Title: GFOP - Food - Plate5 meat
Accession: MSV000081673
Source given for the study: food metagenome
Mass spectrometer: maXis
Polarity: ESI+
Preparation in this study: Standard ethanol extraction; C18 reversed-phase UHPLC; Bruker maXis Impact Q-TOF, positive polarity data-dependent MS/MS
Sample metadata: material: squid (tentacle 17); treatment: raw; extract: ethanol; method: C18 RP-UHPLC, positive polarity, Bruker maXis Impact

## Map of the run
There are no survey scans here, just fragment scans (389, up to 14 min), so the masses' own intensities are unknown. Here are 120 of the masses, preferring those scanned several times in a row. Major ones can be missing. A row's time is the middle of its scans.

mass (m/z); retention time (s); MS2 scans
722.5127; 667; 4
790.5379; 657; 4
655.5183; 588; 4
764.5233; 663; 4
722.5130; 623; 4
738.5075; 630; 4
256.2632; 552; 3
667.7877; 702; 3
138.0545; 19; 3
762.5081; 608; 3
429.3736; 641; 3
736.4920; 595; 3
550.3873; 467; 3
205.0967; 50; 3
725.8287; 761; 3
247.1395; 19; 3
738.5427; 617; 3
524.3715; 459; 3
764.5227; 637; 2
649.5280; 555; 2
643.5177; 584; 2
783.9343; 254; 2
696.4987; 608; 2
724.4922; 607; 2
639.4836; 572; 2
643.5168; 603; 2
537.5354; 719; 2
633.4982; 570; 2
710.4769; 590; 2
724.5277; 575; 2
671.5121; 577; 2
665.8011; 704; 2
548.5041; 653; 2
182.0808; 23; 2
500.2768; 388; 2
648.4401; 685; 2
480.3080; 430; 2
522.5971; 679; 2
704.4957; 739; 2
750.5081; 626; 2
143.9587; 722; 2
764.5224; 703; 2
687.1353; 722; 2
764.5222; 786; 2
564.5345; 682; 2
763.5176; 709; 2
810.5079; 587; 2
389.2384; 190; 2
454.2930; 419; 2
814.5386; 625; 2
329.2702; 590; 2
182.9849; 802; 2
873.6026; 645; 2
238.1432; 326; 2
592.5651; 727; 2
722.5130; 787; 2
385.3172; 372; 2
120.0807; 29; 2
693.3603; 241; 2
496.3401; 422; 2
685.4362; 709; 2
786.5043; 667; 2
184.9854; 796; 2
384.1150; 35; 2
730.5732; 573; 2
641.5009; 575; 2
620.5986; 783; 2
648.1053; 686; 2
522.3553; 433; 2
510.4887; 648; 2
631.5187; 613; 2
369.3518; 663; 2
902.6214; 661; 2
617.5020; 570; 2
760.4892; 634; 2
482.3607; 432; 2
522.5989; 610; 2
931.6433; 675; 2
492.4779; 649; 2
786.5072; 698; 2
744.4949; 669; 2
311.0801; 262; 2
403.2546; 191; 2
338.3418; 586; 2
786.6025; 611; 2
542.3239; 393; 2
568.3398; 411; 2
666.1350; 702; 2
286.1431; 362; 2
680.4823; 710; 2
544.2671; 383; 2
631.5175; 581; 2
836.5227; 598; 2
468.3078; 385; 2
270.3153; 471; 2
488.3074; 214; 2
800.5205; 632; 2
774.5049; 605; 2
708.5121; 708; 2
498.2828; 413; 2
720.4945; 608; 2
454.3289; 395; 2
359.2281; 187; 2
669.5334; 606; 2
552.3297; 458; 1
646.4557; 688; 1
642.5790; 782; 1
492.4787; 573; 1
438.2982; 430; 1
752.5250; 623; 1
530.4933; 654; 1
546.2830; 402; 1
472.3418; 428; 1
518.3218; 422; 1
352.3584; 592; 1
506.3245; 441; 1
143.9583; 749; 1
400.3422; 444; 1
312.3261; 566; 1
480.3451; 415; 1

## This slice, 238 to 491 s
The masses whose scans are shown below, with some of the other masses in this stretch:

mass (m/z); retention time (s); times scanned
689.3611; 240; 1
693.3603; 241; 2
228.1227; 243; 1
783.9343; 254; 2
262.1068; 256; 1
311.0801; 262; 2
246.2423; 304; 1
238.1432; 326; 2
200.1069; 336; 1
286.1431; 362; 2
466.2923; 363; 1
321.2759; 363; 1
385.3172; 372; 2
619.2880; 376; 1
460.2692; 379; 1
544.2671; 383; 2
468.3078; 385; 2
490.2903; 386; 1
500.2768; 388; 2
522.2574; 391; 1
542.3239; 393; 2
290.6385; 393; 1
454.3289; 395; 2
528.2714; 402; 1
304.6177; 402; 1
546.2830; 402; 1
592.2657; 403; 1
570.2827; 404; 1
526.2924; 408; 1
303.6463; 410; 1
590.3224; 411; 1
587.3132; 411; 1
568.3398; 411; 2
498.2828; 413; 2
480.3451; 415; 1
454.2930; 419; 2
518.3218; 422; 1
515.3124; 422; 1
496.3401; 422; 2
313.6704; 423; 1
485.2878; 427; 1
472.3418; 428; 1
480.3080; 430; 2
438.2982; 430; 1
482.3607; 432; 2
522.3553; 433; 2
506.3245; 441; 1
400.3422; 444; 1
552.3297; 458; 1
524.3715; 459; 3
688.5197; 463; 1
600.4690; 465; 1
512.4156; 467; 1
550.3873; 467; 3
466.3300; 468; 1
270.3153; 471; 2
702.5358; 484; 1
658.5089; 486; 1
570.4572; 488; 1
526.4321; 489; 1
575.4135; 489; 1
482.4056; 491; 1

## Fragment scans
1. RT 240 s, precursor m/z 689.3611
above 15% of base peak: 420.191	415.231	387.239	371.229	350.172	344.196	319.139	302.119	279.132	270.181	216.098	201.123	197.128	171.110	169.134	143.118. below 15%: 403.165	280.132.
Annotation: Low-mass fragments fit 169.134 C9H17N2O+.

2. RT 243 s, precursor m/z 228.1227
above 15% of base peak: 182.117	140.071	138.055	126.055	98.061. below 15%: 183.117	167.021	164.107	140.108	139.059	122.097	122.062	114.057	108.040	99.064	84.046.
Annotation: Ion C11H18NO4+, likely [M+H]+ of C11H17NO4; structure open. (p = 0.99). Class: Carboxylic acids and derivatives.
Peak formulas, by exact mass:
- 98.061 = C5H8NO+ loss of C6H10O3
- 122.097 = C8H12N+ loss of C3H6O4
- 126.055 = C6H8NO2+ loss of C5H10O2
- 138.055 = C7H8NO2+ loss of C4H10O2
- 140.071 = C7H10NO2+ loss of C4H8O2
- 140.108 = C8H14NO+ loss of C3H4O3
- 164.107 = C10H14NO+ loss of CH2O2 + H2O
- 182.117 = C10H16NO2+ loss of CH2O2

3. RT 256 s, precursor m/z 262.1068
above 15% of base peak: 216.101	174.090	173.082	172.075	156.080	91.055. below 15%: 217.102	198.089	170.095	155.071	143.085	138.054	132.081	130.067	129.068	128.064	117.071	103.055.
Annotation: Candidate ion formulas, none certain: C14H16NO4+ 0.94. If right, neutral C14H15NO4, [M+H]+. Under C14H16NO4+: assigned ions: 216.101 C13H14NO2+, 173.082 C8H13O4+, 172.075 C11H10NO+, 155.071 C8H11O3+, 143.085 C11H11+, 138.054 C7H8NO2+, 132.081 C9H10N+, 103.055 C8H7+, 91.055 C7H7+. Losses from the precursor: CH2O2 to 216.101.

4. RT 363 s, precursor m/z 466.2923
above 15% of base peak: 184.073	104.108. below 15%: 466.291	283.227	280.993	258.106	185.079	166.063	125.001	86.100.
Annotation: Lipid: LPC 14:1 (C22H44NO7P, [M+H]+).
Peak formulas, by exact mass:
- 125.001 = C2H6O4P+
- 166.063 = C5H13NO3P+
- 184.073 = C5H15NO4P+
- 283.227 = C17H31O3+ loss of C5H14NO4P
- 466.291 = precursor

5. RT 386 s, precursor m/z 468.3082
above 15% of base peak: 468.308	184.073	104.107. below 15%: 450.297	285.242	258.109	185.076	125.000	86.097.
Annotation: Fragments are those of a lysophosphatidylcholine. Mass fits LPC 14:0, C22H46NO7P, as [M+H]+.
Peak formulas, by exact mass:
- 86.097 = C5H12N+
- 104.107 = C5H14NO+
- 125.000 = C2H6O4P+
- 184.073 = C5H15NO4P+
- 285.242 = C17H33O3+ loss of C5H14NO4P
- 468.308 = precursor

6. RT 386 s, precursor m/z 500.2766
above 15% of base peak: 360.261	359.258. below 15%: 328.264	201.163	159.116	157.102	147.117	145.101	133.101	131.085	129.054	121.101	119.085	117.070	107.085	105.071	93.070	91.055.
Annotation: [M+H]+ of LPE 20:5, C25H42NO7P (rule-based lipid annotation). The chain is known only by its carbons and double bonds.
Peak formulas, by exact mass:
- 91.055 = C7H7+
- 93.070 = C7H9+
- 105.071 = C8H9+
- 107.085 = C8H11+
- 117.070 = C9H9+
- 119.085 = C9H11+
- 121.101 = C9H13+
- 129.054 = C6H9O3+
- 131.085 = C10H11+
- 133.101 = C10H13+
- 145.101 = C11H13+
- 147.117 = C11H15+
- 157.102 = C12H13+
- 159.116 = C12H15+
- 201.163 = C15H21+
- 328.264 = C22H34NO+ loss of C3H9O6P
- 359.258 = C23H35O3+ loss of C2H8NO4P

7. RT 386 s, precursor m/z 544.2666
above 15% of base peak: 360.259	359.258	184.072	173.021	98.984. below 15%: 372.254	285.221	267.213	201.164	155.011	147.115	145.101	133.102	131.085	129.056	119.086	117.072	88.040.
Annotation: Composition C26H43NO9P+; not identified further. (p = 0.99). Class: Glycerophospholipids.
Peak formulas, by exact mass:
- 98.984 = H4O4P+
- 119.086 = C9H11+
- 131.085 = C10H11+
- 133.102 = C10H13+
- 145.101 = C11H13+
- 155.011 = C3H8O5P+
- 173.021 = C3H10O6P+
- 201.164 = C15H21+
- 285.221 = C20H29O+
- 359.258 = C23H35O3+ loss of C3H8NO6P
- 372.254 = C23H34NO3+ loss of C3H9O6P

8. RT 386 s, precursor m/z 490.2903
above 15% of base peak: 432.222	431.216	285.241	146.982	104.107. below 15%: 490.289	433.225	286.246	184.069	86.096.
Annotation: Comes out with scan 5, and the two masses fit one molecule, C22H46NO7P, as [M+H]+ there and [M+Na]+ here. A weak lead: LPC 14:0, C22H46NO7P, [M+Na]+. (p = 0.69).
Peak formulas, by exact mass:
- 86.096 = C5H12N+
- 104.107 = C5H14NO+
- 146.982 = C2H5NaO4P+
- 285.241 = C17H33O3+
- 431.216 = C19H37NaO7P+ loss of C3H9N
- 490.289 = precursor

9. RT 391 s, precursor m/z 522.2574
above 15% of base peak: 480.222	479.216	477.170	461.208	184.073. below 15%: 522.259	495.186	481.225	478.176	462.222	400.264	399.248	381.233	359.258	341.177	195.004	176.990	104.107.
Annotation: Appears at about the same time as scan 6, and the two masses fit one molecule, C25H42NO7P, as [M+H]+ there and [M+Na]+ here. That would make the ion C25H42NNaO7P+.
Peak formulas, by exact mass:
- 359.258 = C23H35O3+ loss of C2H7NNaO4P
- 461.208 = C23H35NaO6P+ loss of C2H7NO
- 479.216 = C23H37NaO7P+ loss of C2H5N
- 522.259 = precursor

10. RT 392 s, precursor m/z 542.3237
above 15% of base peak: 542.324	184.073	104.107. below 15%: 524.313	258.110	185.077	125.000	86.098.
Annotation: [M+H]+ of LPC 20:5, C28H48NO7P (rule-based lipid annotation).
Peak formulas, by exact mass:
- 104.107 = C5H14NO+
- 125.000 = C2H6O4P+
- 184.073 = C5H15NO4P+
- 524.313 = C28H47NO6P+ loss of H2O
- 542.324 = precursor

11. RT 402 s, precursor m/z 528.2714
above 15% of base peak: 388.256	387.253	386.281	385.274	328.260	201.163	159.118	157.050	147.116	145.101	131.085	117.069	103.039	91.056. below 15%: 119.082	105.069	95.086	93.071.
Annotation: Composition C26H43NO8P+; not identified further. (p = 0.92). Class: Glycerophospholipids.
Peak formulas, by exact mass:
- 93.071 = C7H9+
- 95.086 = C7H11+
- 103.039 = C4H7O3+
- 105.069 = C8H9+
- 131.085 = C10H11+
- 145.101 = C11H13+
- 157.050 = C7H9O4+
- 159.118 = C12H15+
- 385.274 = C25H37O3+ loss of CH6NO5P
- 387.253 = C24H35O4+ loss of C2H8NO4P

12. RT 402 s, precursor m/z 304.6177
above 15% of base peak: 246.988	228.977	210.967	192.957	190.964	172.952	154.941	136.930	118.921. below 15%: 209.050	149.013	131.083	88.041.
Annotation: Likely inorganic or metal-containing ion. (p = 0.80)

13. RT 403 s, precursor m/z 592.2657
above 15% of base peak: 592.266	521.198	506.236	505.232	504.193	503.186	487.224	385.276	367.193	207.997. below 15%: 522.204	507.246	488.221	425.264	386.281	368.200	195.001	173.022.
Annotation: A weak lead: LPS 22:6, C28H44NO9P, [M+Na]+. (p = 0.69).
Peak formulas, by exact mass:
- 207.997 = C3H8NNaO6P+
- 425.264 = C25H38NaO4+ loss of C3H6NO5P
- 488.221 = C26H35NO6P+
- 505.232 = C25H39NaO7P+ loss of C3H5NO2
- 592.266 = precursor

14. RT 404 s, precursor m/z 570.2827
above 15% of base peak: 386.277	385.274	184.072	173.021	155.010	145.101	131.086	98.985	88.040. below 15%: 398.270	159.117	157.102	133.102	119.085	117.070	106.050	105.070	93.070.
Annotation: Appears at about the same time as scan 13, and the two masses fit one molecule, C28H44NO9P, as [M+Na]+ there and [M+H]+ here. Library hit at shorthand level: LPS 22:6 | C28H44NO9P | [M+H]+. The chain is known only by its carbons and double bonds. Class: lysophosphatidylserine.
Peak formulas, by exact mass:
- 93.070 = C7H9+
- 98.985 = H4O4P+
- 105.070 = C8H9+
- 106.050 = C3H8NO3+
- 117.070 = C9H9+
- 119.085 = C9H11+
- 131.086 = C10H11+
- 133.102 = C10H13+
- 145.101 = C11H13+
- 155.010 = C3H8O5P+
- 157.102 = C12H13+
- 159.117 = C12H15+
- 173.021 = C3H10O6P+
- 385.274 = C25H37O3+ loss of C3H8NO6P
- 398.270 = C25H36NO3+ loss of C3H9O6P

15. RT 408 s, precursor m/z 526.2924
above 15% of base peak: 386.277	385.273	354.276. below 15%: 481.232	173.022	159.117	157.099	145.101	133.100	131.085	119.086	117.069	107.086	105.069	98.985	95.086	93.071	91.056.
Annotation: Fragments are those of a lysophosphatidylethanolamine. Mass fits LPE 22:6, C27H44NO7P, as [M+H]+.
Peak formulas, by exact mass:
- 95.086 = C7H11+
- 98.985 = H4O4P+
- 105.069 = C8H9+
- 107.086 = C8H11+
- 117.069 = C9H9+
- 119.086 = C9H11+
- 131.085 = C10H11+
- 145.101 = C11H13+
- 159.117 = C12H15+
- 385.273 = C25H37O3+ loss of C2H8NO4P

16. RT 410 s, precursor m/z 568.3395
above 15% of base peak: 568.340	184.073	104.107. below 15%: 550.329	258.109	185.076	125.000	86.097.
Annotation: [M+H]+ of LPC 22:6, C30H50NO7P (rule-based lipid annotation). Double-bond position and branching are not determined.
Peak formulas, by exact mass:
- 104.107 = C5H14NO+
- 125.000 = C2H6O4P+
- 184.073 = C5H15NO4P+
- 550.329 = C30H49NO6P+ loss of H2O
- 568.340 = precursor

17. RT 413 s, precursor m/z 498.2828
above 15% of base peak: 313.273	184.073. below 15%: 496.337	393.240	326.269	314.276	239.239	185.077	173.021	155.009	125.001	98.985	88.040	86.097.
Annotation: A weak lead: LPS 16:0, C22H44NO9P, [M+H]+. (p = 0.55).
Peak formulas, by exact mass:
- 173.021 = C3H10O6P+
- 184.073 = C5H15NO4P+
- 313.273 = C19H37O3+ loss of C3H8NO6P
- 326.269 = C19H36NO3+ loss of C3H9O6P

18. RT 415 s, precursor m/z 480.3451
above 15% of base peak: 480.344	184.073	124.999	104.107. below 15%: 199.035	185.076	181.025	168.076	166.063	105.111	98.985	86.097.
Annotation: Composition C24H51NO6P+; not identified further. (p = 1.00). Class: Glycerophospholipids.
Peak formulas, by exact mass:
- 86.097 = C5H12N+
- 104.107 = C5H14NO+
- 124.999 = C2H6O4P+
- 166.063 = C5H13NO3P+
- 184.073 = C5H15NO4P+
- 480.344 = precursor

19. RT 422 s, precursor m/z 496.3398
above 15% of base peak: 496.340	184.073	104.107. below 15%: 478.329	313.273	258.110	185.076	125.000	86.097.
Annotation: Level 3: LPC 16:0 | C24H50NO7P | [M+H]+.
Peak formulas, by exact mass:
- 104.107 = C5H14NO+
- 125.000 = C2H6O4P+
- 184.073 = C5H15NO4P+
- 313.273 = C19H37O3+ loss of C5H14NO4P
- 478.329 = C24H49NO6P+ loss of H2O
- 496.340 = precursor

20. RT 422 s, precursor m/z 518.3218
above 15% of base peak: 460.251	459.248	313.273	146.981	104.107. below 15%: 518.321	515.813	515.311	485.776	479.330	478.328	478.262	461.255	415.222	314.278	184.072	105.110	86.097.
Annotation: Elutes with scan 19, and together they fit one molecule, C24H50NO7P, as [M+H]+ there and [M+Na]+ here. Level 3: C24H50NO7P | [M+Na]+ | LPC 16:0 or isomer. Belongs to lysophosphatidylcholine.
Peak formulas, by exact mass:
- 86.097 = C5H12N+
- 104.107 = C5H14NO+
- 146.981 = C2H5NaO4P+
- 313.273 = C19H37O3+
- 415.222 = C19H37NaO6P+ loss of C5H13NO
- 459.248 = C21H41NaO7P+ loss of C3H9N

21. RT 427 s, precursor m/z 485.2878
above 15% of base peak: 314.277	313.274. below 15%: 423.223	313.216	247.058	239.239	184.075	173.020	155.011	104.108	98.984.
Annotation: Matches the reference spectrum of LPG 16:0: C22H45O9P, ion [M+H]+. Belongs to lysophosphatidylglycerol.
Peak formulas, by exact mass:
- 155.011 = C3H8O5P+
- 173.020 = C3H10O6P+
- 247.058 = C6H16O8P+
- 313.274 = C19H37O3+ loss of C3H9O6P

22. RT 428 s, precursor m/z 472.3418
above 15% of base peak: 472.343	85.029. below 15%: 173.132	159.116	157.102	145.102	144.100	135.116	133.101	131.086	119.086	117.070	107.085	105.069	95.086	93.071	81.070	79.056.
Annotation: Composition C29H46NO4+; not identified further. (p = 1.00).
Peak formulas, by exact mass:
- 81.070 = C6H9+
- 85.029 = C4H5O2+
- 93.071 = C7H9+
- 95.086 = C7H11+
- 107.085 = C8H11+
- 117.070 = C9H9+
- 119.086 = C9H11+
- 131.086 = C10H11+
- 133.101 = C10H13+
- 157.102 = C12H13+
- 159.116 = C12H15+
- 173.132 = C13H17+
- 472.343 = precursor

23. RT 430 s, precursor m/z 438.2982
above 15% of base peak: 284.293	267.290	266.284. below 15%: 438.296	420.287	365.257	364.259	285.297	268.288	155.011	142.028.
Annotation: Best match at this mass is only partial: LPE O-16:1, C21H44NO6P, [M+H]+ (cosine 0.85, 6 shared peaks).

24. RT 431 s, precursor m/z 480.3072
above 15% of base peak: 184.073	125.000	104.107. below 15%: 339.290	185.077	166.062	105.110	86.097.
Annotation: Fragments are those of a lysophosphatidylcholine. Mass fits LPC 15:1, C23H46NO7P, as [M+H]+.
Peak formulas, by exact mass:
- 86.097 = C5H12N+
- 104.107 = C5H14NO+
- 125.000 = C2H6O4P+
- 184.073 = C5H15NO4P+

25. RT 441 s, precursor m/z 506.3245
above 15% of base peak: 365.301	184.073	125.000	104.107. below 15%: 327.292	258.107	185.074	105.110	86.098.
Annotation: Composition C25H49NO7P+; not identified further. (p = 0.99). Class: Glycerophospholipids.
Peak formulas, by exact mass:
- 104.107 = C5H14NO+
- 125.000 = C2H6O4P+
- 184.073 = C5H15NO4P+

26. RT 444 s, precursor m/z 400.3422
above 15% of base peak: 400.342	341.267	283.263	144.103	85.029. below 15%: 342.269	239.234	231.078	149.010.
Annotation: Level 3: CAR 16:0 | C23H45NO4 | [M+H]+.
Peak formulas, by exact mass:
- 85.029 = C4H5O2+
- 144.103 = C7H14NO2+
- 283.263 = C18H35O2+ loss of C5H11NO2
- 400.342 = precursor

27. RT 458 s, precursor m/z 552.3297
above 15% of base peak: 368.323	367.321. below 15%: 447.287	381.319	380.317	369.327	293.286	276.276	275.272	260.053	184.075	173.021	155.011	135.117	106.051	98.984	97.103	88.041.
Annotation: A weak lead: LPS 20:1, C26H50NO9P, [M+H]+. (p = 0.56).
Peak formulas, by exact mass:
- 98.984 = H4O4P+
- 155.011 = C3H8O5P+
- 173.021 = C3H10O6P+
- 367.321 = C23H43O3+ loss of C3H8NO6P
- 380.317 = C23H42NO3+ loss of C3H9O6P

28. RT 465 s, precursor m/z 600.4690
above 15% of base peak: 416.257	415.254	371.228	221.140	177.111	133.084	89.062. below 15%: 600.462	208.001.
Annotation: Composition C30H66NO10+; not identified further. This scan alone may not settle the call.

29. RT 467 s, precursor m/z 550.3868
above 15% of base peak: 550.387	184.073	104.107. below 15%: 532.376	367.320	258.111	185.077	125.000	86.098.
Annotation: Fragments are those of a lysophosphatidylcholine. Mass fits LPC 20:1, C28H56NO7P, as [M+H]+. Double-bond position and branching are not determined.
Peak formulas, by exact mass:
- 104.107 = C5H14NO+
- 125.000 = C2H6O4P+
- 184.073 = C5H15NO4P+
- 367.320 = C23H43O3+ loss of C5H14NO4P
- 532.376 = C28H55NO6P+ loss of H2O
- 550.387 = precursor

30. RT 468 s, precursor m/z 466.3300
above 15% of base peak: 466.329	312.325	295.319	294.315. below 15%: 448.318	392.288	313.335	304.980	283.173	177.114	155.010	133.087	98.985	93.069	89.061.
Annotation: Ion C23H49NO6P+, likely [M+H]+ of C23H48NO6P; structure open. (p = 0.97). Class: Glycerophospholipids.
Peak formulas, by exact mass:
- 98.985 = H4O4P+
- 155.010 = C3H8O5P+
- 294.315 = C20H40N+ loss of C3H9O6P
- 312.325 = C20H42NO+ loss of C3H7O5P
- 448.318 = C23H47NO5P+ loss of H2O
- 466.329 = precursor
Candidates for C23H48NO6P [M+H]+, with the chance of each:
- CCCCCCCCC=CCCCCCCCCNCCOP(=O)(O)OCC(O)CO (in silico): 9%
- none of these: 91%

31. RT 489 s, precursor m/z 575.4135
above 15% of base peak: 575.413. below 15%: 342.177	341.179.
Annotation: Composition C29H60NaO9+; not identified further. Another ion of the same compound would help confirm this.

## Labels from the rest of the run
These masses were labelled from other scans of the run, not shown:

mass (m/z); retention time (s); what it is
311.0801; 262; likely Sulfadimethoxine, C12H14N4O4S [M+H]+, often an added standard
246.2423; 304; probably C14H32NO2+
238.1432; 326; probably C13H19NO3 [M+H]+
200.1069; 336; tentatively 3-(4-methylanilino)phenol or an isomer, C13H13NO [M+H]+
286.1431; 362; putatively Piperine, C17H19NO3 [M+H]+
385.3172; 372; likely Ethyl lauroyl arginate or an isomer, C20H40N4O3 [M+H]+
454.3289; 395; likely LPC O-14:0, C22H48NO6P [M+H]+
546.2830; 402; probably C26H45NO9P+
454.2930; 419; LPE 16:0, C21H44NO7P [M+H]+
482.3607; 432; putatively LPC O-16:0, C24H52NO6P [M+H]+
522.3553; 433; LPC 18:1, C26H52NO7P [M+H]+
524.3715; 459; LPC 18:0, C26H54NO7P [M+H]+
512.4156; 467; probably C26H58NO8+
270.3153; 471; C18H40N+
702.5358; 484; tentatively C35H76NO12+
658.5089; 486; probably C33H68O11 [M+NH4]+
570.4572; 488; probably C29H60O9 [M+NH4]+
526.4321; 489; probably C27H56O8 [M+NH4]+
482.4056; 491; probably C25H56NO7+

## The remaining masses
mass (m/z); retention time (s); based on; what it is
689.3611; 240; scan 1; unassigned
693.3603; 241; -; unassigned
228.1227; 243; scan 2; probably C11H17NO4 [M+H]+
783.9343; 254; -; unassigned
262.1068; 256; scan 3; unassigned
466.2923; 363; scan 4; LPC 14:1, C22H44NO7P [M+H]+
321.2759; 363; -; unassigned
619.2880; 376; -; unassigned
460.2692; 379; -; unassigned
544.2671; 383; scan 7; C26H43NO9P+
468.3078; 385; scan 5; LPC 14:0, C22H46NO7P [M+H]+
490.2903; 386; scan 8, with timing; probably [M+Na]+ of the molecule that gives 468.3078 (LPC 14:0)
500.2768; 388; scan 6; LPE 20:5, C25H42NO7P [M+H]+
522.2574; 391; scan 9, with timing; probably [M+Na]+ of the molecule that gives 500.2768 (LPE 20:5)
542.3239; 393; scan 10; LPC 20:5, C28H48NO7P [M+H]+
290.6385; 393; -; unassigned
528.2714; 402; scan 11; C26H43NO8P+
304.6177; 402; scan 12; probably an inorganic or metal-containing ion
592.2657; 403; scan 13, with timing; probably [M+Na]+ of the molecule that gives 570.2827 (putatively LPS 22:6)
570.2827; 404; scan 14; putatively LPS 22:6, C28H44NO9P [M+H]+
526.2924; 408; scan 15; LPE 22:6, C27H44NO7P [M+H]+
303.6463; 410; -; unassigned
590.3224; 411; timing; probably [M+Na]+ of the molecule that gives 568.3398 (LPC 22:6)
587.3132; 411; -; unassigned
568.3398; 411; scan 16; LPC 22:6, C30H50NO7P [M+H]+
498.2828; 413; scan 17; tentatively LPS 16:0, C22H44NO9P [M+H]+
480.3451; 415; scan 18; C24H51NO6P+
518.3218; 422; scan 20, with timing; probably [M+Na]+ of the molecule that gives 496.3401 (LPC 16:0)
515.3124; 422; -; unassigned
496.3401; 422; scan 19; LPC 16:0, C24H50NO7P [M+H]+
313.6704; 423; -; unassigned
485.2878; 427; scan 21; putatively LPG 16:0, C22H45O9P [M+H]+
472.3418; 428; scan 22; C29H46NO4+
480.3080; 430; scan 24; LPC 15:1, C23H46NO7P [M+H]+
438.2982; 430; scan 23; unassigned
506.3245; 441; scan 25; C25H49NO7P+
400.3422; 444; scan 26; CAR 16:0, C23H45NO4 [M+H]+
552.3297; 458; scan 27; tentatively LPS 20:1, C26H50NO9P [M+H]+
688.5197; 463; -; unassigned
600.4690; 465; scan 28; probably C30H66NO10+
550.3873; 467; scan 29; LPC 20:1, C28H56NO7P [M+H]+
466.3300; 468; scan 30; probably C23H48NO6P [M+H]+
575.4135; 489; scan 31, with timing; probably [M+Na]+ of the molecule that gives 570.4572 (C29H60O9)

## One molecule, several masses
- At 385 s, 2 masses probably come from one molecule, LPC 14:0 (C22H46NO7P): 468.3078 [M+H]+ and 490.2903 [M+Na]+.
- At 388 s, 2 masses probably come from one molecule, LPE 20:5 (C25H42NO7P): 500.2768 [M+H]+ and 522.2574 [M+Na]+.
- At 404 s, 2 masses probably come from one molecule, putatively LPS 22:6 (C28H44NO9P): 570.2827 [M+H]+ and 592.2657 [M+Na]+.
- At 411 s, 2 masses probably come from one molecule, LPC 22:6 (C30H50NO7P): 568.3398 [M+H]+ and 590.3224 [M+Na]+.
- At 422 s, 2 masses probably come from one molecule, LPC 16:0 (C24H50NO7P): 496.3401 [M+H]+ and 518.3218 [M+Na]+.
- At 488 s, 2 masses probably come from one molecule, C29H60O9: 570.4572 [M+NH4]+ and 575.4135 [M+Na]+.